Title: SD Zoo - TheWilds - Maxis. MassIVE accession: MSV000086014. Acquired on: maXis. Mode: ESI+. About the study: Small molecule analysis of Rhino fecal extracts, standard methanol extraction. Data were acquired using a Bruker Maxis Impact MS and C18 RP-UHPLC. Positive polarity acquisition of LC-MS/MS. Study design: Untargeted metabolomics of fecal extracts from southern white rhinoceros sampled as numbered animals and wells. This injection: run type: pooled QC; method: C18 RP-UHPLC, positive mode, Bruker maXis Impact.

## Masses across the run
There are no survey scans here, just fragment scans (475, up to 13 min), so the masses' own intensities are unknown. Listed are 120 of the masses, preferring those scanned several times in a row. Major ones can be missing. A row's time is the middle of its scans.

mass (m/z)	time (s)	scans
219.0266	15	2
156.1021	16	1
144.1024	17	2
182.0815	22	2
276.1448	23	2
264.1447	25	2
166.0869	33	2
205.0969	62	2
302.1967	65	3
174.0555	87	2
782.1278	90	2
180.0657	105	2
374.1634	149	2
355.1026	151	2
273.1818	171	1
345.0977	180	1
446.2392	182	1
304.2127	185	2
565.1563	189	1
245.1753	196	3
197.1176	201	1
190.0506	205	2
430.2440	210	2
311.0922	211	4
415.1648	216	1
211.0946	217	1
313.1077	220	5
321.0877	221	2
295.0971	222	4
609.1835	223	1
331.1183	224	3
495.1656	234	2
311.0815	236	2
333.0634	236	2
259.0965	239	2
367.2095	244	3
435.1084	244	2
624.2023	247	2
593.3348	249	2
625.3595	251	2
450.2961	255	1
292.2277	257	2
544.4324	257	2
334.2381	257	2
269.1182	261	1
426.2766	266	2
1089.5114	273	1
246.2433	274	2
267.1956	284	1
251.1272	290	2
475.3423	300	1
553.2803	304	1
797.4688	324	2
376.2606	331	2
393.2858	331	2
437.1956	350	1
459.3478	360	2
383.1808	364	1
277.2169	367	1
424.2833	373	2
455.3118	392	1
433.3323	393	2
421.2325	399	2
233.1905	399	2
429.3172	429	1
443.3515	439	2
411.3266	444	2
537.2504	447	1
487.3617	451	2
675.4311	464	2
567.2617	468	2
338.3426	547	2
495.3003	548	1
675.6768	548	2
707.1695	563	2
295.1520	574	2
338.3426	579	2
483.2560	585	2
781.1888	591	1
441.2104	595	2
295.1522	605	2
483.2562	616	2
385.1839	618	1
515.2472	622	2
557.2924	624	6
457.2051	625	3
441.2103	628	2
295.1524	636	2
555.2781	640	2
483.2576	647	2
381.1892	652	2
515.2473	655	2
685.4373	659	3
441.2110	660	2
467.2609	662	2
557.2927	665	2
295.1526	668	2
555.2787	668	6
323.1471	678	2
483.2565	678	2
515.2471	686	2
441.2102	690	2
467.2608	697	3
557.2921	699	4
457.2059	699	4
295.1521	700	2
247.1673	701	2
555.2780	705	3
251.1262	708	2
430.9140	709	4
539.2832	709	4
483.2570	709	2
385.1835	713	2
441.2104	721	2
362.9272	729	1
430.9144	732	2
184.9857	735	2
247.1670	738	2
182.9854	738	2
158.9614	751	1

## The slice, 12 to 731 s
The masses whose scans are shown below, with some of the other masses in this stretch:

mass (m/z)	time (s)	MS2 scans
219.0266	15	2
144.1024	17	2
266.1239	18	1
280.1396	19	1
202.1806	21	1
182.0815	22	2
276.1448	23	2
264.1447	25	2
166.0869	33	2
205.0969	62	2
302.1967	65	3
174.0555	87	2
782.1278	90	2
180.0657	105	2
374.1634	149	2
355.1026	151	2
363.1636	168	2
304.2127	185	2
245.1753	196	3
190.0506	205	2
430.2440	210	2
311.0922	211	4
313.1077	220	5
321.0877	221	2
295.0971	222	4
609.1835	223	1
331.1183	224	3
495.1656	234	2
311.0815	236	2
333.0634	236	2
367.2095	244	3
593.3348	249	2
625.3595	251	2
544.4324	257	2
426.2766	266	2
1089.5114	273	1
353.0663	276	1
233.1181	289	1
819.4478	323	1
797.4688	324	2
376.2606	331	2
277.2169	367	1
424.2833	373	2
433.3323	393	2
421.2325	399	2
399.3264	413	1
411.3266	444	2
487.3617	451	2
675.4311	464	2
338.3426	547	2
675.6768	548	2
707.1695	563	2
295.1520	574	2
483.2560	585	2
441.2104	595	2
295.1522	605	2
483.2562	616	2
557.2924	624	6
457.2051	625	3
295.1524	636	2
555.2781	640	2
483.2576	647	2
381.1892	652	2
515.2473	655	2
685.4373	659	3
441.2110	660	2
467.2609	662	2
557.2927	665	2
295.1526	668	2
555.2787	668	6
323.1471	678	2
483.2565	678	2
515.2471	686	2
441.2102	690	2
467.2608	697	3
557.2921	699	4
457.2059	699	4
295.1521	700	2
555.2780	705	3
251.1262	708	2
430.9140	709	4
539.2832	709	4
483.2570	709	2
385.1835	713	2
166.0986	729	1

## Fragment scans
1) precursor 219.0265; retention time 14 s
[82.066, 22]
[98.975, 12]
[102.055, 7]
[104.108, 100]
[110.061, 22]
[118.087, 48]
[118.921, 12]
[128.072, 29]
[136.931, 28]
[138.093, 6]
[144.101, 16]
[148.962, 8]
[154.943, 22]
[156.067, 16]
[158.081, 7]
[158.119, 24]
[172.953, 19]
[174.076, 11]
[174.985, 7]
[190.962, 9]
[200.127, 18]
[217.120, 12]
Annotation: Likely inorganic or metal-containing ion. A better scan would help confirm this. Estimated probability 0.78.

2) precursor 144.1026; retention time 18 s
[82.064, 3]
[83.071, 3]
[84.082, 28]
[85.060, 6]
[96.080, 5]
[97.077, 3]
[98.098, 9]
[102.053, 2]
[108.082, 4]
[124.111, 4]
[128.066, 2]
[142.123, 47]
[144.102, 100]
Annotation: Composition C7H14NO2+; not identified further.

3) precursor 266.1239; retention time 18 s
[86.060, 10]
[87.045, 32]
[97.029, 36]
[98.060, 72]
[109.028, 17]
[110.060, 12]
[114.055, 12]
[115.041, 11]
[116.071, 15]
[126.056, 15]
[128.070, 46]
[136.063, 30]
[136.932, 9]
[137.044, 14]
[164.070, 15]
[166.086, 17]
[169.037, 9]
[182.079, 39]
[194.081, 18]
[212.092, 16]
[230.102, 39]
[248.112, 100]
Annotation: Likely formula C10H19NO7 ([M+H]+, ion C10H20NO7+). Estimated probability 0.94.
Annotated peaks:
86.060 C4H8NO+
87.045 C4H7O2+
97.029 C5H5O2+
98.060 C5H8NO+
109.028 C6H5O2+
110.060 C6H8NO+
114.055 C5H8NO2+
116.071 C5H10NO2+
126.056 C6H8NO2+
128.070 C6H10NO2+
137.044 C4H9O5+
194.081 C10H12NO3+
212.092 C10H14NO4+ (loss of 3 H2O)
248.112 C10H18NO6+ (loss of H2O)
Possible structures for C10H19NO7 [M+H]+ (probability):
1-[(3-carboxypropyl)amino]-1-deoxy-fructofuranose, O=C(O)CCCNCC1(O)OC(CO)C(O)C1O (30%)
O=C(O)CCCNCC1(O)OCC(O)C(O)C1O (9%)
O=C(O)CCCNC1C(O)OC(CO)C(O)C1O (6%)
O=C(O)CCCNCC(=O)C(O)C(O)C(O)CO (4%)
O=C(O)CCCNCC1OC(O)(CO)C(O)C1O (3%)
none of these (48%)

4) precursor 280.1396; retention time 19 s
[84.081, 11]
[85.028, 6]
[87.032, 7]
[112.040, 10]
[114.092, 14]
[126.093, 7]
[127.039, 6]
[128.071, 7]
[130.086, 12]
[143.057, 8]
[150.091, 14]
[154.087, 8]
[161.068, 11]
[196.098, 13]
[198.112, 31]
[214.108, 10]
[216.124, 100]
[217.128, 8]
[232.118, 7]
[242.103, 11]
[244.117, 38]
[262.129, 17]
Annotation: Likely formula C11H21NO7 ([M+H]+, ion C11H22NO7+). Estimated probability 0.98. Class: Carboxylic acids and derivatives.
Annotated peaks:
84.081 C5H10N+
85.028 C4H5O2+
112.040 C5H6NO2+
114.092 C6H12NO+
127.039 C6H7O3+
128.071 C6H10NO2+
130.086 C6H12NO2+
150.091 C9H12NO+
154.087 C8H12NO2+
196.098 C10H14NO3+
198.112 C10H16NO3+
214.108 C10H16NO4+
216.124 C10H18NO4+ (loss of CH2O2 + H2O)
232.118 C10H18NO5+ (loss of CH4O2)
262.129 C11H20NO6+ (loss of H2O)
Possible structures for C11H21NO7 [M+H]+ (probability):
CC(C)C(NCC(=O)C(O)C(O)C(O)CO)C(=O)O (22%)
N-(1-Deoxy-1-fructosyl)valine, CC(C)C(NCC1(O)OC(CO)C(O)C1O)C(=O)O (20%)
N-(1-deoxy-fructopyranos-1-yl)-valine betaine, CC(C)C(NCC1(O)OCC(O)C(O)C1O)C(=O)O (19%)
CC(C)C(NC(C=O)C(O)C(O)C(O)CO)C(=O)O (8%)
none of these (31%)

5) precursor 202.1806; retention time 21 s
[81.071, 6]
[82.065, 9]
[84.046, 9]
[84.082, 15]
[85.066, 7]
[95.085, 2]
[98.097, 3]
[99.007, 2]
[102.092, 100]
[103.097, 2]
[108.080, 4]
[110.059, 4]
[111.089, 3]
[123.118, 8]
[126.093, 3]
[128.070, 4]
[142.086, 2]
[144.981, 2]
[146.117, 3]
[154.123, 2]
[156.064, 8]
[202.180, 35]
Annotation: Formula C11H23NO2, ion [M+H]+. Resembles 4-Hydroxy-1-(2-hydroxyethyl)-2,2,6,6-tetramethylpiperidine (CC1(C)CC(O)CC(C)(C)N1CCO) but not peak for peak; possibly an isomer.
Annotated peaks:
81.071 C6H9+
84.082 C5H10N+
85.066 C5H9O+
102.092 C5H12NO+
123.118 C9H15+
146.117 C7H16NO2+ (loss of C4H8)
202.180 precursor

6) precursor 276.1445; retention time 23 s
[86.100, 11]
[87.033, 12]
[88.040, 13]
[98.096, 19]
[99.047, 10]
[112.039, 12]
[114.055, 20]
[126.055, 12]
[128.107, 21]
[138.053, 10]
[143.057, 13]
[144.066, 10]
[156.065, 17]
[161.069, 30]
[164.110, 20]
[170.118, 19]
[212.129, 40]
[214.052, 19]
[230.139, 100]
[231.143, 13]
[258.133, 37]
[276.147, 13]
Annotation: Composition C12H22NO6+; not identified further. Estimated probability 1.00.
Annotated peaks:
88.040 C3H6NO2+
98.096 C6H12N+
112.039 C5H6NO2+
114.055 C5H8NO2+
126.055 C6H8NO2+
128.107 C7H14NO+
144.066 C6H10NO3+
170.118 C9H16NO2+
212.129 C11H18NO3+ (loss of CH2O2 + H2O)
230.139 C11H20NO4+ (loss of CH2O2)
276.147 precursor
Possible structures for C12H23NO7 [M+H-H2O]+ (probability):
CC(C)CC(NCC(=O)C(O)C(O)C(O)CO)C(=O)O (17%)
CC(C)CC(NC(C=O)C(O)C(O)C(O)CO)C(=O)O (16%)
none of these (67%)

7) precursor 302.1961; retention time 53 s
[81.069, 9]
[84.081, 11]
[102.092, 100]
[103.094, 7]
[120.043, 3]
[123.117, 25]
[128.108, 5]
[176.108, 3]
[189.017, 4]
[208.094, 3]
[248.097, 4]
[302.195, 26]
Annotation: [M+H]+ of C15H27NO5; best candidate, uncertain: CC1(C)CC(OC(=O)CCC(=O)O)CC(C)(C)N1CCO. Estimated probability 0.65.
Annotated peaks:
81.069 C6H9+
84.081 C5H10N+
102.092 C5H12NO+
123.117 C9H15+
128.108 C7H14NO+
302.195 precursor
Possible structures for C15H27NO5 [M+H]+ (probability):
CC1(C)CC(OC(=O)CCC(=O)O)CC(C)(C)N1CCO (65%)
CC1(C)CC(O)CC(C)(C)N1CCOC(=O)CCC(=O)O (5%)
CCON1C(C)(C)CC(OC(=O)CCC(=O)O)CC1(C)C (4%)
CC(O)N1C(C)(C)CC(OC(=O)CCC(=O)O)CC1(C)C (3%)
none of these (23%)

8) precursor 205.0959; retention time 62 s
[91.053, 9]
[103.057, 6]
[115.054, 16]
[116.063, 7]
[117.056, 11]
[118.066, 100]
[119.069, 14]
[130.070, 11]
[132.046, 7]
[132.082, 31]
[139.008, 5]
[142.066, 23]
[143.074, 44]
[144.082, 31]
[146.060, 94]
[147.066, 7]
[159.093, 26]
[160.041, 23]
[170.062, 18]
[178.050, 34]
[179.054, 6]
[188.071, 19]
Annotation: Likely Tryptophan, NC(Cc1c[nH]c2ccccc12)C(=O)O (C11H12N2O2, [M+H]+). Estimated probability 0.70. Class: Indoles and derivatives.
Annotated peaks:
118.066 C8H8N+ (loss of C3H5NO2)
132.046 C8H6NO+ (loss of C3H7NO)
132.082 C9H10N+ (loss of C2H3NO2)
142.066 C10H8N+ (loss of CH5NO2)
143.074 C10H9N+•
144.082 C10H10N+ (loss of CH3NO2)
146.060 C9H8NO+ (loss of C2H5NO)
159.093 C10H11N2+ tryptophan immonium
160.041 C9H6NO2+ (loss of C2H7N)
170.062 C11H8NO+ (loss of H2O + NH3)
188.071 C11H10NO2+ (loss of NH3)
Possible structures for C11H12N2O2 [M+H]+ (probability):
Tryptophan, NC(Cc1c[nH]c2ccccc12)C(=O)O (70%)
none of these (30%)

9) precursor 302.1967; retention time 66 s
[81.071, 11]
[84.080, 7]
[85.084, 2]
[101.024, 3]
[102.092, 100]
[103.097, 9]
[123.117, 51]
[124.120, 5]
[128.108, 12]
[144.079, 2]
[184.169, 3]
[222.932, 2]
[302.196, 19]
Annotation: [M+H]+ of C15H27NO5; best candidate, uncertain: CC1(C)CC(OC(=O)CCC(=O)O)CC(C)(C)N1CCO. Estimated probability 0.66.
Annotated peaks:
81.071 C6H9+
84.080 C5H10N+
102.092 C5H12NO+
123.117 C9H15+
128.108 C7H14NO+
302.196 precursor
Possible structures for C15H27NO5 [M+H]+ (probability):
CC1(C)CC(OC(=O)CCC(=O)O)CC(C)(C)N1CCO (66%)
CC1(C)CC(O)CC(C)(C)N1CCOC(=O)CCC(=O)O (5%)
CCON1C(C)(C)CC(OC(=O)CCC(=O)O)CC1(C)C (4%)
CC(O)N1C(C)(C)CC(OC(=O)CCC(=O)O)CC1(C)C (3%)
none of these (22%)

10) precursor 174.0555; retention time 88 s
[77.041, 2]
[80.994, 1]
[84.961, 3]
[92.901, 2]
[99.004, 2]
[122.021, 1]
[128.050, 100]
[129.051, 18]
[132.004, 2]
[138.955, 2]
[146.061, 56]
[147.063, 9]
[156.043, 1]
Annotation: [M+H]+ of C10H7NO2; best candidate, uncertain: 2-quinolinecarboxylic acid, O=C(O)c1ccc2ccccc2n1. A better scan would help confirm this. Estimated probability 0.59.
Annotated peaks:
128.050 C9H6N+ (loss of CH2O2)
146.061 C9H8NO+ (loss of CO)
Possible structures for C10H7NO2 [M+H]+ (probability):
2-quinolinecarboxylic acid, O=C(O)c1ccc2ccccc2n1 (59%)
none of these (41%)

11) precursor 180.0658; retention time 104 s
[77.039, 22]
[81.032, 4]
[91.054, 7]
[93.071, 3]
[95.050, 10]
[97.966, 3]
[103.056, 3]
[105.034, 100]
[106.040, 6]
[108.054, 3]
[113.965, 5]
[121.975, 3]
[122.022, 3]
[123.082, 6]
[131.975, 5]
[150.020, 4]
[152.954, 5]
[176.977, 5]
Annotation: Composition C9H10NO3+; not identified further. Estimated probability 1.00. Class: Benzene and substituted derivatives.
Annotated peaks:
77.039 C6H5+
91.054 C7H7+ (loss of C2H3NO3)
95.050 C6H7O+ (loss of C3H3NO2)
105.034 C7H5O+ (loss of C2H5NO2)

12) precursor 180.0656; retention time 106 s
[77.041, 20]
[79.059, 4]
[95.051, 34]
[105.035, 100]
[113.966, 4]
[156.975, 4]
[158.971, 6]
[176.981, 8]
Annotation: Tentative composition C9H10NO3+. This spectrum alone may not be enough to confirm it. Estimated probability 0.68.
Annotated peaks:
105.035 C7H5O+ (loss of C2H5NO2)

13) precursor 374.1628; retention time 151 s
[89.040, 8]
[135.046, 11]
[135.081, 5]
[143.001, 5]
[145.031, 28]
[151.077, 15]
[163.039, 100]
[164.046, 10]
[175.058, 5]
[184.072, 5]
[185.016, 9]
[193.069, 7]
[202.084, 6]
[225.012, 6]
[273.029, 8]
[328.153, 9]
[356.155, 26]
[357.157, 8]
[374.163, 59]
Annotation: Tentative composition C17H28NO6S+. A better scan would help confirm this. Estimated probability 0.77.
Annotated peaks:
89.040 C7H5+
135.081 C9H11O+
143.001 C2H7O5S+
163.039 C9H7O3+
175.058 C11H11S+
193.069 C11H13OS+
356.155 C17H26NO5S+ (loss of H2O)
374.163 precursor

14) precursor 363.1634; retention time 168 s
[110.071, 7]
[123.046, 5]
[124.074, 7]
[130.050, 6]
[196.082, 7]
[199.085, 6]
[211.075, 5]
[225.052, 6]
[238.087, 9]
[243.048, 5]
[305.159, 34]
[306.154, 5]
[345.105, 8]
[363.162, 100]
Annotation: Low-mass fragments fit 130.050 C5H8NO3+, 110.071 C5H8N3+. Formula: undetermined. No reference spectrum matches.

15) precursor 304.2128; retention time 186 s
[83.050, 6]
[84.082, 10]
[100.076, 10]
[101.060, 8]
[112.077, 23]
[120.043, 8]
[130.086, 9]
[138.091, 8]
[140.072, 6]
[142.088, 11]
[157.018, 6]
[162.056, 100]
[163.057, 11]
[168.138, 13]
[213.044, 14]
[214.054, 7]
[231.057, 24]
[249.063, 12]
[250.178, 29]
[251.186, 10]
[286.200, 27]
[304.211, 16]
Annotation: Low-mass fragments fit 142.088 C7H12NO2+. Formula: undetermined. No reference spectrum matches.

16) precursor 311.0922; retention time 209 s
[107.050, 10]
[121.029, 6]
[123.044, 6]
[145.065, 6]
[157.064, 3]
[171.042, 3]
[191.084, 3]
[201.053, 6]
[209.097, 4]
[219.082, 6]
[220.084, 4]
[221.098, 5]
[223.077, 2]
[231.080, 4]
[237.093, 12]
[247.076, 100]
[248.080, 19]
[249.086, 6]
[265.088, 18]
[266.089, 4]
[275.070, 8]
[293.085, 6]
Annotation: Likely formula C18H14O5 ([M+H]+, ion C18H15O5+). Estimated probability 0.86.
Annotated peaks:
107.050 C7H7O+
121.029 C7H5O2+
145.065 C10H9O+
219.082 C16H11O+ (loss of C2H4O4)
221.098 C16H13O+ (loss of C2H2O4)
237.093 C16H13O2+ (loss of C2H2O3)
247.076 C17H11O2+ (loss of CH2O2 + H2O)
265.088 C17H13O3+ (loss of CH2O2)
275.070 C18H11O3+ (loss of 2 H2O)

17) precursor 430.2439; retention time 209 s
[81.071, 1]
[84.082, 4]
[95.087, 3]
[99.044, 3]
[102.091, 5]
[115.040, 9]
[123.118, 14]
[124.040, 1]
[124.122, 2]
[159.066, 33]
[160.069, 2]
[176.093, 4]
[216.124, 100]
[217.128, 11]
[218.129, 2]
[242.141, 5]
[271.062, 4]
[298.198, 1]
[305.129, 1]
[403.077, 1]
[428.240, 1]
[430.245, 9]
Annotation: Likely COC(=O)CCC(=O)OCCN1C(C)(C)CC(OC(=O)CCC(=O)OC)CC1(C)C (C21H35NO8, [M+H]+). Estimated probability 0.78. Class: Carboxylic acids and derivatives.
Annotated peaks:
102.091 C5H12NO+
115.040 C5H7O3+
123.118 C9H15+
159.066 C7H11O4+
176.093 C7H14NO4+
216.124 C10H18NO4+
242.141 C12H20NO4+
Possible structures for C21H35NO8 [M+H]+ (probability):
COC(=O)CCC(=O)OCCN1C(C)(C)CC(OC(=O)CCC(=O)OC)CC1(C)C (78%)
none of these (22%)

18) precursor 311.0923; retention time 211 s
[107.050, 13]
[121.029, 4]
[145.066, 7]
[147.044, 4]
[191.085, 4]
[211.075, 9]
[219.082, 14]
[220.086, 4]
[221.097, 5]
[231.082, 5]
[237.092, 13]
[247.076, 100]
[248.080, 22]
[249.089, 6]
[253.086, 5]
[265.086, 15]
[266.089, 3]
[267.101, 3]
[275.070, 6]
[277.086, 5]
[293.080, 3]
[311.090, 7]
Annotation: Likely formula C18H14O5 ([M+H]+, ion C18H15O5+). Estimated probability 0.88.
Annotated peaks:
107.050 C7H7O+
145.066 C10H9O+
211.075 C14H11O2+
219.082 C16H11O+ (loss of C2H4O4)
221.097 C16H13O+ (loss of C2H2O4)
231.082 C17H11O+ (loss of CH4O4)
237.092 C16H13O2+ (loss of C2H2O3)
247.076 C17H11O2+ (loss of CH2O2 + H2O)
253.086 C16H13O3+ (loss of C2H2O2)
265.086 C17H13O3+ (loss of CH2O2)
275.070 C18H11O3+ (loss of 2 H2O)
311.090 precursor

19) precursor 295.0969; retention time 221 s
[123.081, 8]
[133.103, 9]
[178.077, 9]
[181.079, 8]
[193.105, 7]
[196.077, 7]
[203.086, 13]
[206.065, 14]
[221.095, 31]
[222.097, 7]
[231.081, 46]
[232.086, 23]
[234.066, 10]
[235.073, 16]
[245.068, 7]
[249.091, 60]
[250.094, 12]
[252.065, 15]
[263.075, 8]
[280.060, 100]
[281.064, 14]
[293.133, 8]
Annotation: Composition C18H15O4+; not identified further. A better scan would help confirm this.

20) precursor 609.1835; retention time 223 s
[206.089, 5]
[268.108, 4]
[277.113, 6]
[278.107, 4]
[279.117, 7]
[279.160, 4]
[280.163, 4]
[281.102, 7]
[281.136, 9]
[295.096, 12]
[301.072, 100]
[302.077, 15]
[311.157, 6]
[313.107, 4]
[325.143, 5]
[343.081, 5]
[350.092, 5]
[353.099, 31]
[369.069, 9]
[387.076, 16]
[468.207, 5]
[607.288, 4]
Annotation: Composition C28H33O15+; not identified further. Estimated probability 0.98.
Annotated peaks:
279.117 C22H15+
279.160 C16H23O4+
281.102 C14H17O6+
295.096 C18H15O4+
301.072 C16H13O6+
313.107 C18H17O5+
325.143 C20H21O4+
343.081 C18H15O7+
369.069 C12H17O13+

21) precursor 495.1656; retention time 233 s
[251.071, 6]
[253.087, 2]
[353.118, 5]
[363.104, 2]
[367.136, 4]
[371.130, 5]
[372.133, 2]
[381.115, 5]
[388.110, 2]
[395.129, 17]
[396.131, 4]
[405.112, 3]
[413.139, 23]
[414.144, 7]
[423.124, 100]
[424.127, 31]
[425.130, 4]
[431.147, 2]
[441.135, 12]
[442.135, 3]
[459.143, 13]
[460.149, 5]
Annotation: Tentative composition C27H27O9+. Estimated probability 0.52.
Annotated peaks:
251.071 C16H11O3+
353.118 C24H17O3+
367.136 C25H19O3+
371.130 C24H19O4+
381.115 C25H17O4+
395.129 C26H19O4+
413.139 C26H21O5+
423.124 C27H19O5+
441.135 C27H21O6+ (loss of 3 H2O)
459.143 C27H23O7+ (loss of 2 H2O)

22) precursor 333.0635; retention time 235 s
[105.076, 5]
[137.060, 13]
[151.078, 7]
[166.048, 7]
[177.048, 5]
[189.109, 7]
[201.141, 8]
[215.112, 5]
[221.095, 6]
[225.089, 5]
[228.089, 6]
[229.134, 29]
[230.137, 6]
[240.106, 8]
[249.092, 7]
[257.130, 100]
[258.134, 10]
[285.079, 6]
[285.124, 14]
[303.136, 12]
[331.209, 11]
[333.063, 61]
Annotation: Composition C12H14N4NaO4S+; not identified further. Another ion of the same compound would help confirm this. Much of the strong signal is not assigned to this ion.

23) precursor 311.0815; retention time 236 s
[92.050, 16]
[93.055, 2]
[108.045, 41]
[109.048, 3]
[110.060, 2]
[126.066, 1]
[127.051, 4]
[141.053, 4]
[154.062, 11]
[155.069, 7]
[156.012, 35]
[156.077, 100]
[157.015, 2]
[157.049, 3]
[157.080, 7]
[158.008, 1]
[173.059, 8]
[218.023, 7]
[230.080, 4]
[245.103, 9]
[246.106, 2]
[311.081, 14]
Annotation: Likely Sulfadimethoxine, COc1cc(NS(=O)(=O)c2ccc(N)cc2)nc(OC)n1 (C12H14N4O4S, [M+H]+). Estimated probability 0.79.
Annotated peaks:
92.050 C6H6N+
108.045 C6H6NO+
127.051 C5H7N2O2+
154.062 C6H8N3O2+
156.012 C6H6NO2S+
156.077 C6H10N3O2+
218.023 C6H8N3O4S+ (loss of C6H7N)
245.103 C12H13N4O2+ (loss of H2O2S)
311.081 precursor
Possible structures for C12H14N4O4S [M+H]+ (probability):
Sulfadimethoxine, COc1cc(NS(=O)(=O)c2ccc(N)cc2)nc(OC)n1 (79%)
sulphamoprine, COc1cc(OC)nc(NS(=O)(=O)c2ccc(N)cc2)n1 (9%)
Sulfadoxine, COc1ncnc(NS(=O)(=O)c2ccc(N)cc2)c1OC (5%)
none of these (7%)

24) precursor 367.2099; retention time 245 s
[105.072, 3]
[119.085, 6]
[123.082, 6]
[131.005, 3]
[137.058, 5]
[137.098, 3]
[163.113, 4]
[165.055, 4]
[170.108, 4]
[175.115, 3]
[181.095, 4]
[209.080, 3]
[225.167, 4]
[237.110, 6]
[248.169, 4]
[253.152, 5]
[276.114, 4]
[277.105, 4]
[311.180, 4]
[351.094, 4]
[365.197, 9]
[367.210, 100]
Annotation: Tentative composition C18H32NaO6+.

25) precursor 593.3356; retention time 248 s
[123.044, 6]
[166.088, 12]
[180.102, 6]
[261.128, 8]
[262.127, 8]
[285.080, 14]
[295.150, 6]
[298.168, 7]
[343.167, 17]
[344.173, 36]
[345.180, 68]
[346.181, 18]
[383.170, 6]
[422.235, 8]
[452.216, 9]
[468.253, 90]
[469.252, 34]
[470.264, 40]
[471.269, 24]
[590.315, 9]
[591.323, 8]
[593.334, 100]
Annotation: [M+H]+ of C33H44N4O6; best candidate, uncertain: Urobilinogen, CCC1=C(C)C(Cc2[nH]c(Cc3[nH]c(CC4NC(=O)C(C)=C4CC)c(C)c3CCC(=O)O)c(CCC(=O)O)c2C)NC1=O. Estimated probability 0.56.
Annotated peaks:
166.088 C9H12NO2+
180.102 C10H14NO2+
295.150 C23H19+
298.168 C15H24NO5+
343.167 C19H23N2O4+
345.180 C14H25N4O6+
422.235 C26H32NO4+
469.252 C30H33N2O3+
470.264 C26H36N3O5+
471.269 C30H35N2O3+
593.334 precursor
Possible structures for C33H44N4O6 [M+H]+ (probability):
Urobilinogen, CCC1=C(C)C(Cc2[nH]c(Cc3[nH]c(CC4NC(=O)C(C)=C4CC)c(C)c3CCC(=O)O)c(CCC(=O)O)c2C)NC1=O (56%)
CCC=C(C)C(Cc1[nH]c(C=C2N=C(CC3NC(=O)C(C)=C3CC)C(C)=C2CCC(=O)O)c(CCC(=O)O)c1C)NC=O (4%)
CCC1=C(C)C(Cc2[nH]c(Cc3[nH]c(CC4NC(=O)C(CC)=C4C)c(C)c3CCC(=O)O)c(CCC(=O)O)c2C)NC1=O (4%)
none of these (36%)

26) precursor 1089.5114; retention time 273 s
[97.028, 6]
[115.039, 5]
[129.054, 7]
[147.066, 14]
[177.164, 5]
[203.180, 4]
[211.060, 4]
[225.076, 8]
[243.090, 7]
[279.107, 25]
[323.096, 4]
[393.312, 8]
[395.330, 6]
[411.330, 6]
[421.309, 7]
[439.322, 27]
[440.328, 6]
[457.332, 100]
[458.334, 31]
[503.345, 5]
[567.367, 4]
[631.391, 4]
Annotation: Level 2: 3-GluA-28-Xyl(1-4)Rha(1-2)Ara Medicagenic acid (NMR) | C52H80O24 | [M+H]+ | C1(C)(C)CCC2(C(=O)OC3OCC(O)C(O)C3OC3OC(C)C(OC4OCC(O)C(O)C4O)C(O)C3O)CCC3(C)C(=CCC4C5(C)CC(O)C(OC6OC(C(=O)O)C(O)C(O)C6O)C(C)(C(=O)O)C5CCC43C)C2C1 No standard was run, so an isomer is possible.
Annotated peaks:
97.028 C5H5O2+
115.039 C5H7O3+
129.054 C6H9O3+
147.066 C6H11O4+
177.164 C13H21+
203.180 C15H23+
225.076 C11H13O5+
279.107 C11H19O8+
411.330 C28H43O2+
421.309 C29H41O2+
439.322 C29H43O3+
457.332 C29H45O4+

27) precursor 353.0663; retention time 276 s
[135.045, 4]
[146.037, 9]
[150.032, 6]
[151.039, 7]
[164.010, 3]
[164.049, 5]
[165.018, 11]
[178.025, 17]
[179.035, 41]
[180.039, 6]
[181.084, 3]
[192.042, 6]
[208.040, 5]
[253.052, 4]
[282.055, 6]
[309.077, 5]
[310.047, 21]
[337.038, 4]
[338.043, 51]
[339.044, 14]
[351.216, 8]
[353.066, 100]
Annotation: Daphnoretin, COc1cc2cc(Oc3ccc4ccc(=O)oc4c3)c(=O)oc2cc1O or a close isomer (C19H12O7, [M+H]+). Estimated probability 0.97.
Annotated peaks:
135.045 C8H7O2+
146.037 C9H6O2+•
150.032 C8H6O3+•
151.039 C8H7O3+
179.035 C9H7O4+
192.042 C10H8O4+•
253.052 C15H9O4+
282.055 C16H10O5+•
309.077 C18H13O5+ (loss of CO2)
338.043 C18H10O7+•
353.066 precursor
Possible structures for C19H12O7 [M+H]+ (probability):
Daphnoretin, COc1cc2cc(Oc3ccc4ccc(=O)oc4c3)c(=O)oc2cc1O (24%)
6-hydroxy-7-methoxy-3-(2-oxochromen-7-yl)oxychromen-2-one, COc1cc2oc(=O)c(Oc3ccc4ccc(=O)oc4c3)cc2cc1O (4%)
none of these (72%)

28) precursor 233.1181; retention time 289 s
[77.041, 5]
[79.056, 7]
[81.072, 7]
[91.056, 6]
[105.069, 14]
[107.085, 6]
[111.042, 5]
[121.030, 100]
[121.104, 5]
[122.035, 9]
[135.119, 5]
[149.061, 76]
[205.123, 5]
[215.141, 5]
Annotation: Composition C14H17O3+; not identified further. Another ion of the same compound would help confirm this. Estimated probability 0.94.
Annotated peaks:
107.085 C8H11+
121.030 C7H5O2+
149.061 C9H9O2+ (loss of C5H8O)
205.123 C13H17O2+ (loss of CO)

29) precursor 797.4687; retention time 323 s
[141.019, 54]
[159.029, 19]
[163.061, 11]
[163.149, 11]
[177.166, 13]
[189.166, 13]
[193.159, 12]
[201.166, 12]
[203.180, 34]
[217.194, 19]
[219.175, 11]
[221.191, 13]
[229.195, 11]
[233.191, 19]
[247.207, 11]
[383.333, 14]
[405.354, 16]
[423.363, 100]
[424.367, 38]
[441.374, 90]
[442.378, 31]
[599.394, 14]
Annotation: [M+H]+ of C42H68O14; a weak lead is Soyasaponin III, CC1(C)CC(O)C2(C)CCC3(C)C(=CCC4C5(C)CCC(OC6OC(C(=O)O)C(O)C(O)C6OC6OC(CO)C(O)C(O)C6O)C(C)(CO)C5CCC43C)C2C1 or something close to it. Estimated probability 0.69.
Annotated peaks:
141.019 C6H5O4+
159.029 C6H7O5+
163.061 C6H11O5+
163.149 C12H19+
177.166 C13H21+
193.159 C13H21O+
201.166 C15H21+
203.180 C15H23+
219.175 C15H23O+
221.191 C15H25O+
229.195 C17H25+
233.191 C16H25O+
247.207 C17H27O+
383.333 C27H43O+
405.354 C30H45+
423.363 C30H47O+
441.374 C30H49O2+
599.394 C36H55O7+

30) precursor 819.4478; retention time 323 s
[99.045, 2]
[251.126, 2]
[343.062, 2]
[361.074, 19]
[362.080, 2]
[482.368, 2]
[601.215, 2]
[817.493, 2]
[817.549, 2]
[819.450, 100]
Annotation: Comes out with scan 29, and the two masses fit one molecule, C42H68O14, as [M+H]+ there and [M+Na]+ here. So this ion is probably C42H68NaO14+.
Annotated peaks:
99.045 C5H7O2+
251.126 C12H20NaO4+
343.062 C21H11O5+
819.450 precursor
Possible structures for C42H68O14 [M+Na]+ (probability):
Soyasaponin III, CC1(C)CC(O)C2(C)CCC3(C)C(=CCC4C5(C)CCC(OC6OC(C(=O)O)C(O)C(O)C6OC6OC(CO)C(O)C(O)C6O)C(C)(CO)C5CCC43C)C2C1 (18%)
none of these (82%)

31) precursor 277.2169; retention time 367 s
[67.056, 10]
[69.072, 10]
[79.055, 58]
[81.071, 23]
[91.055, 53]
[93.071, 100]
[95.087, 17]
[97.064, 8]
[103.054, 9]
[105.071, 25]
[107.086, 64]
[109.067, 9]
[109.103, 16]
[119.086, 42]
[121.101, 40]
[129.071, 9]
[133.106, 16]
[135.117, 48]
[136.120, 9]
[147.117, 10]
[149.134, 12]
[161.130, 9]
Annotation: Composition C18H29O2+; not identified further. Estimated probability 1.00.
Annotated peaks:
79.055 C6H7+
81.071 C6H9+
91.055 C7H7+
93.071 C7H9+
95.087 C7H11+
97.064 C6H9O+
103.054 C8H7+
107.086 C8H11+
119.086 C9H11+
121.101 C9H13+
129.071 C10H9+
135.117 C10H15+
147.117 C11H15+
149.134 C11H17+

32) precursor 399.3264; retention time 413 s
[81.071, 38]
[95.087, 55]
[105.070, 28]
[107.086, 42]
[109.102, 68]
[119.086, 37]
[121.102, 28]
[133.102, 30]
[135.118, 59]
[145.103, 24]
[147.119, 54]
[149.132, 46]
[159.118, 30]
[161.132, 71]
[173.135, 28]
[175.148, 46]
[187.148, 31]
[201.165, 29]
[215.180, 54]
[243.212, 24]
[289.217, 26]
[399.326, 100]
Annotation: Composition C27H43O2+; not identified further. Estimated probability 1.00. Class: Steroids and steroid derivatives.
Annotated peaks:
95.087 C7H11+
105.070 C8H9+
107.086 C8H11+
109.102 C8H13+
119.086 C9H11+
121.102 C9H13+
133.102 C10H13+
135.118 C10H15+
159.118 C12H15+
161.132 C12H17+
175.148 C13H19+
201.165 C15H21+
215.180 C16H23+
243.212 C18H27+
289.217 C19H29O2+
399.326 precursor

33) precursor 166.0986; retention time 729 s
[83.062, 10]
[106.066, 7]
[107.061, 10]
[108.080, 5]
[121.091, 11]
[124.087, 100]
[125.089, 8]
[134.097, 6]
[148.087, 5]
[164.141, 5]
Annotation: Likely formula C8H11N3O ([M+H]+, ion C8H12N3O+). Estimated probability 0.98.
Annotated peaks:
106.066 C7H8N+ (loss of CH4N2O)
107.061 C6H7N2+ (loss of C2H5NO)
108.080 C7H10N+ (loss of CH2N2O)
124.087 C6H10N3+ (loss of C2H2O)
148.087 C8H10N3+ (loss of H2O)

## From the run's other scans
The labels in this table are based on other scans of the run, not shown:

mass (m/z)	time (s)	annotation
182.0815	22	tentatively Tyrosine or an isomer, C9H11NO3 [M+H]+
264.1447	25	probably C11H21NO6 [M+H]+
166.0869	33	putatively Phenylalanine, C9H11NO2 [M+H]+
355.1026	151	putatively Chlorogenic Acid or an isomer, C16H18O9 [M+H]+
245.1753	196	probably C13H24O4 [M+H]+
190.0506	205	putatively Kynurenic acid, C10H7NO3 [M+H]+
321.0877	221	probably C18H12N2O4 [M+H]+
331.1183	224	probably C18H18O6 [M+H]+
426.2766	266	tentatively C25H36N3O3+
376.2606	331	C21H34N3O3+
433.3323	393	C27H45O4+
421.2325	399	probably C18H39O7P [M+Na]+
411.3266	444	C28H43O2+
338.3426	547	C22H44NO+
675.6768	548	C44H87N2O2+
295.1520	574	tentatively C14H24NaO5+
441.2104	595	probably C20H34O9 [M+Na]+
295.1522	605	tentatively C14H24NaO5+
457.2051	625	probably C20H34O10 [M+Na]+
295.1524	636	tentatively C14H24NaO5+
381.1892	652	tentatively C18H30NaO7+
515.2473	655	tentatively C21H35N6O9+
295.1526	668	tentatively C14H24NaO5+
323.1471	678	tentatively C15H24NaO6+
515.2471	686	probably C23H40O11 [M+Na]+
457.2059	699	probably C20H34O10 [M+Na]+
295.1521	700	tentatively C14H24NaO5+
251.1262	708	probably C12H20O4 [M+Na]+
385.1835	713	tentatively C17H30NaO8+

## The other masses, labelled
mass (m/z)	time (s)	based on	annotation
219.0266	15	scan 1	probably an inorganic or metal-containing ion
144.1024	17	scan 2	probably C7H14NO2+
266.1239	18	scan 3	probably C10H19NO7 [M+H]+
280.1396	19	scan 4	probably C11H21NO7 [M+H]+
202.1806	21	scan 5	tentatively 4-Hydroxy-1-(2-hydroxyethyl)-2,2,6,6-tetramethylpiperidine or an isomer, C11H23NO2 [M+H]+, usually a lab contaminant
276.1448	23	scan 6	C12H22NO6+
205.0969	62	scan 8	likely Tryptophan, C11H12N2O2 [M+H]+
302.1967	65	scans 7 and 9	tentatively CC1(C)CC(OC(=O)CCC(=O)O)CC(C)(C)N1CCO, C15H27NO5 [M+H]+, usually a lab contaminant
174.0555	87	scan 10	tentatively 2-quinolinecarboxylic acid, C10H7NO2 [M+H]+
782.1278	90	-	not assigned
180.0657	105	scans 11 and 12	C9H10NO3+
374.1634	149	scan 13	tentatively C17H28NO6S+
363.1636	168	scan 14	not assigned
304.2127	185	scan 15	not assigned
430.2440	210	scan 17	likely COC(=O)CCC(=O)OCCN1C(C)(C)CC(OC(=O)CCC(=O)OC)CC1(C)C, C21H35NO8 [M+H]+, usually a lab contaminant
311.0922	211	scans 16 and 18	probably C18H14O5 [M+H]+
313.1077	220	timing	probably [M+H-H2O]+ of the molecule that gives 331.1183 (C18H18O6)
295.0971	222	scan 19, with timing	probably [M+H-2H2O]+ of the molecule that gives 331.1183 (C18H18O6)
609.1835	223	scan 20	C28H33O15+
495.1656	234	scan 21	tentatively C27H27O9+
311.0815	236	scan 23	likely Sulfadimethoxine, C12H14N4O4S [M+H]+, often an added standard
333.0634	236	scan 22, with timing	probably [M+Na]+ of the molecule that gives 311.0815 (likely Sulfadimethoxine), often an added standard
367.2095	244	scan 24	tentatively C18H32NaO6+
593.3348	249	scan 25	tentatively Urobilinogen, C33H44N4O6 [M+H]+
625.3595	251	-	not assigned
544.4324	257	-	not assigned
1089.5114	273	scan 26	putatively 3-GluA-28-Xyl(1-4)Rha(1-2)Ara Medicagenic acid (NMR) or an isomer, C52H80O24 [M+H]+
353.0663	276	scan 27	Daphnoretin or an isomer, C19H12O7 [M+H]+
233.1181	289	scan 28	probably C14H17O3+
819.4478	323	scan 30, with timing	probably [M+Na]+ of the molecule that gives 797.4688 (tentatively Soyasaponin III or an isomer)
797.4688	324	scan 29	tentatively Soyasaponin III or an isomer, C42H68O14 [M+H]+
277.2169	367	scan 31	C18H29O2+
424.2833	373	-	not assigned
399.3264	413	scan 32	C27H43O2+
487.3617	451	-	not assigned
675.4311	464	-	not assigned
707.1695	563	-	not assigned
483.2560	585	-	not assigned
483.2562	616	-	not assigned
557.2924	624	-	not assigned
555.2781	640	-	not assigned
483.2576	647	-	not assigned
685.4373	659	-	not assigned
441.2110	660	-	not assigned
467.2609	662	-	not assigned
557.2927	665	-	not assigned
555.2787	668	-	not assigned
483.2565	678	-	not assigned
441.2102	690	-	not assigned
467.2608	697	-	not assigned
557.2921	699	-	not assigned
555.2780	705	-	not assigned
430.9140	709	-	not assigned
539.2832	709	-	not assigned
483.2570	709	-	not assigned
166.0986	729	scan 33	probably C8H11N3O [M+H]+

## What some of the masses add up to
- At 224 s, 3 masses probably come from one molecule, C18H18O6: 331.1183 [M+H]+, 313.1077 [M+H-H2O]+ and 295.0971 [M+H-2H2O]+.
- At 236 s, 2 masses probably come from one molecule, likely Sulfadimethoxine (C12H14N4O4S), often an added standard: 311.0815 [M+H]+ and 333.0634 [M+Na]+.
- At 324 s, 2 masses probably come from one molecule, tentatively Soyasaponin III or an isomer (C42H68O14): 797.4688 [M+H]+ and 819.4478 [M+Na]+.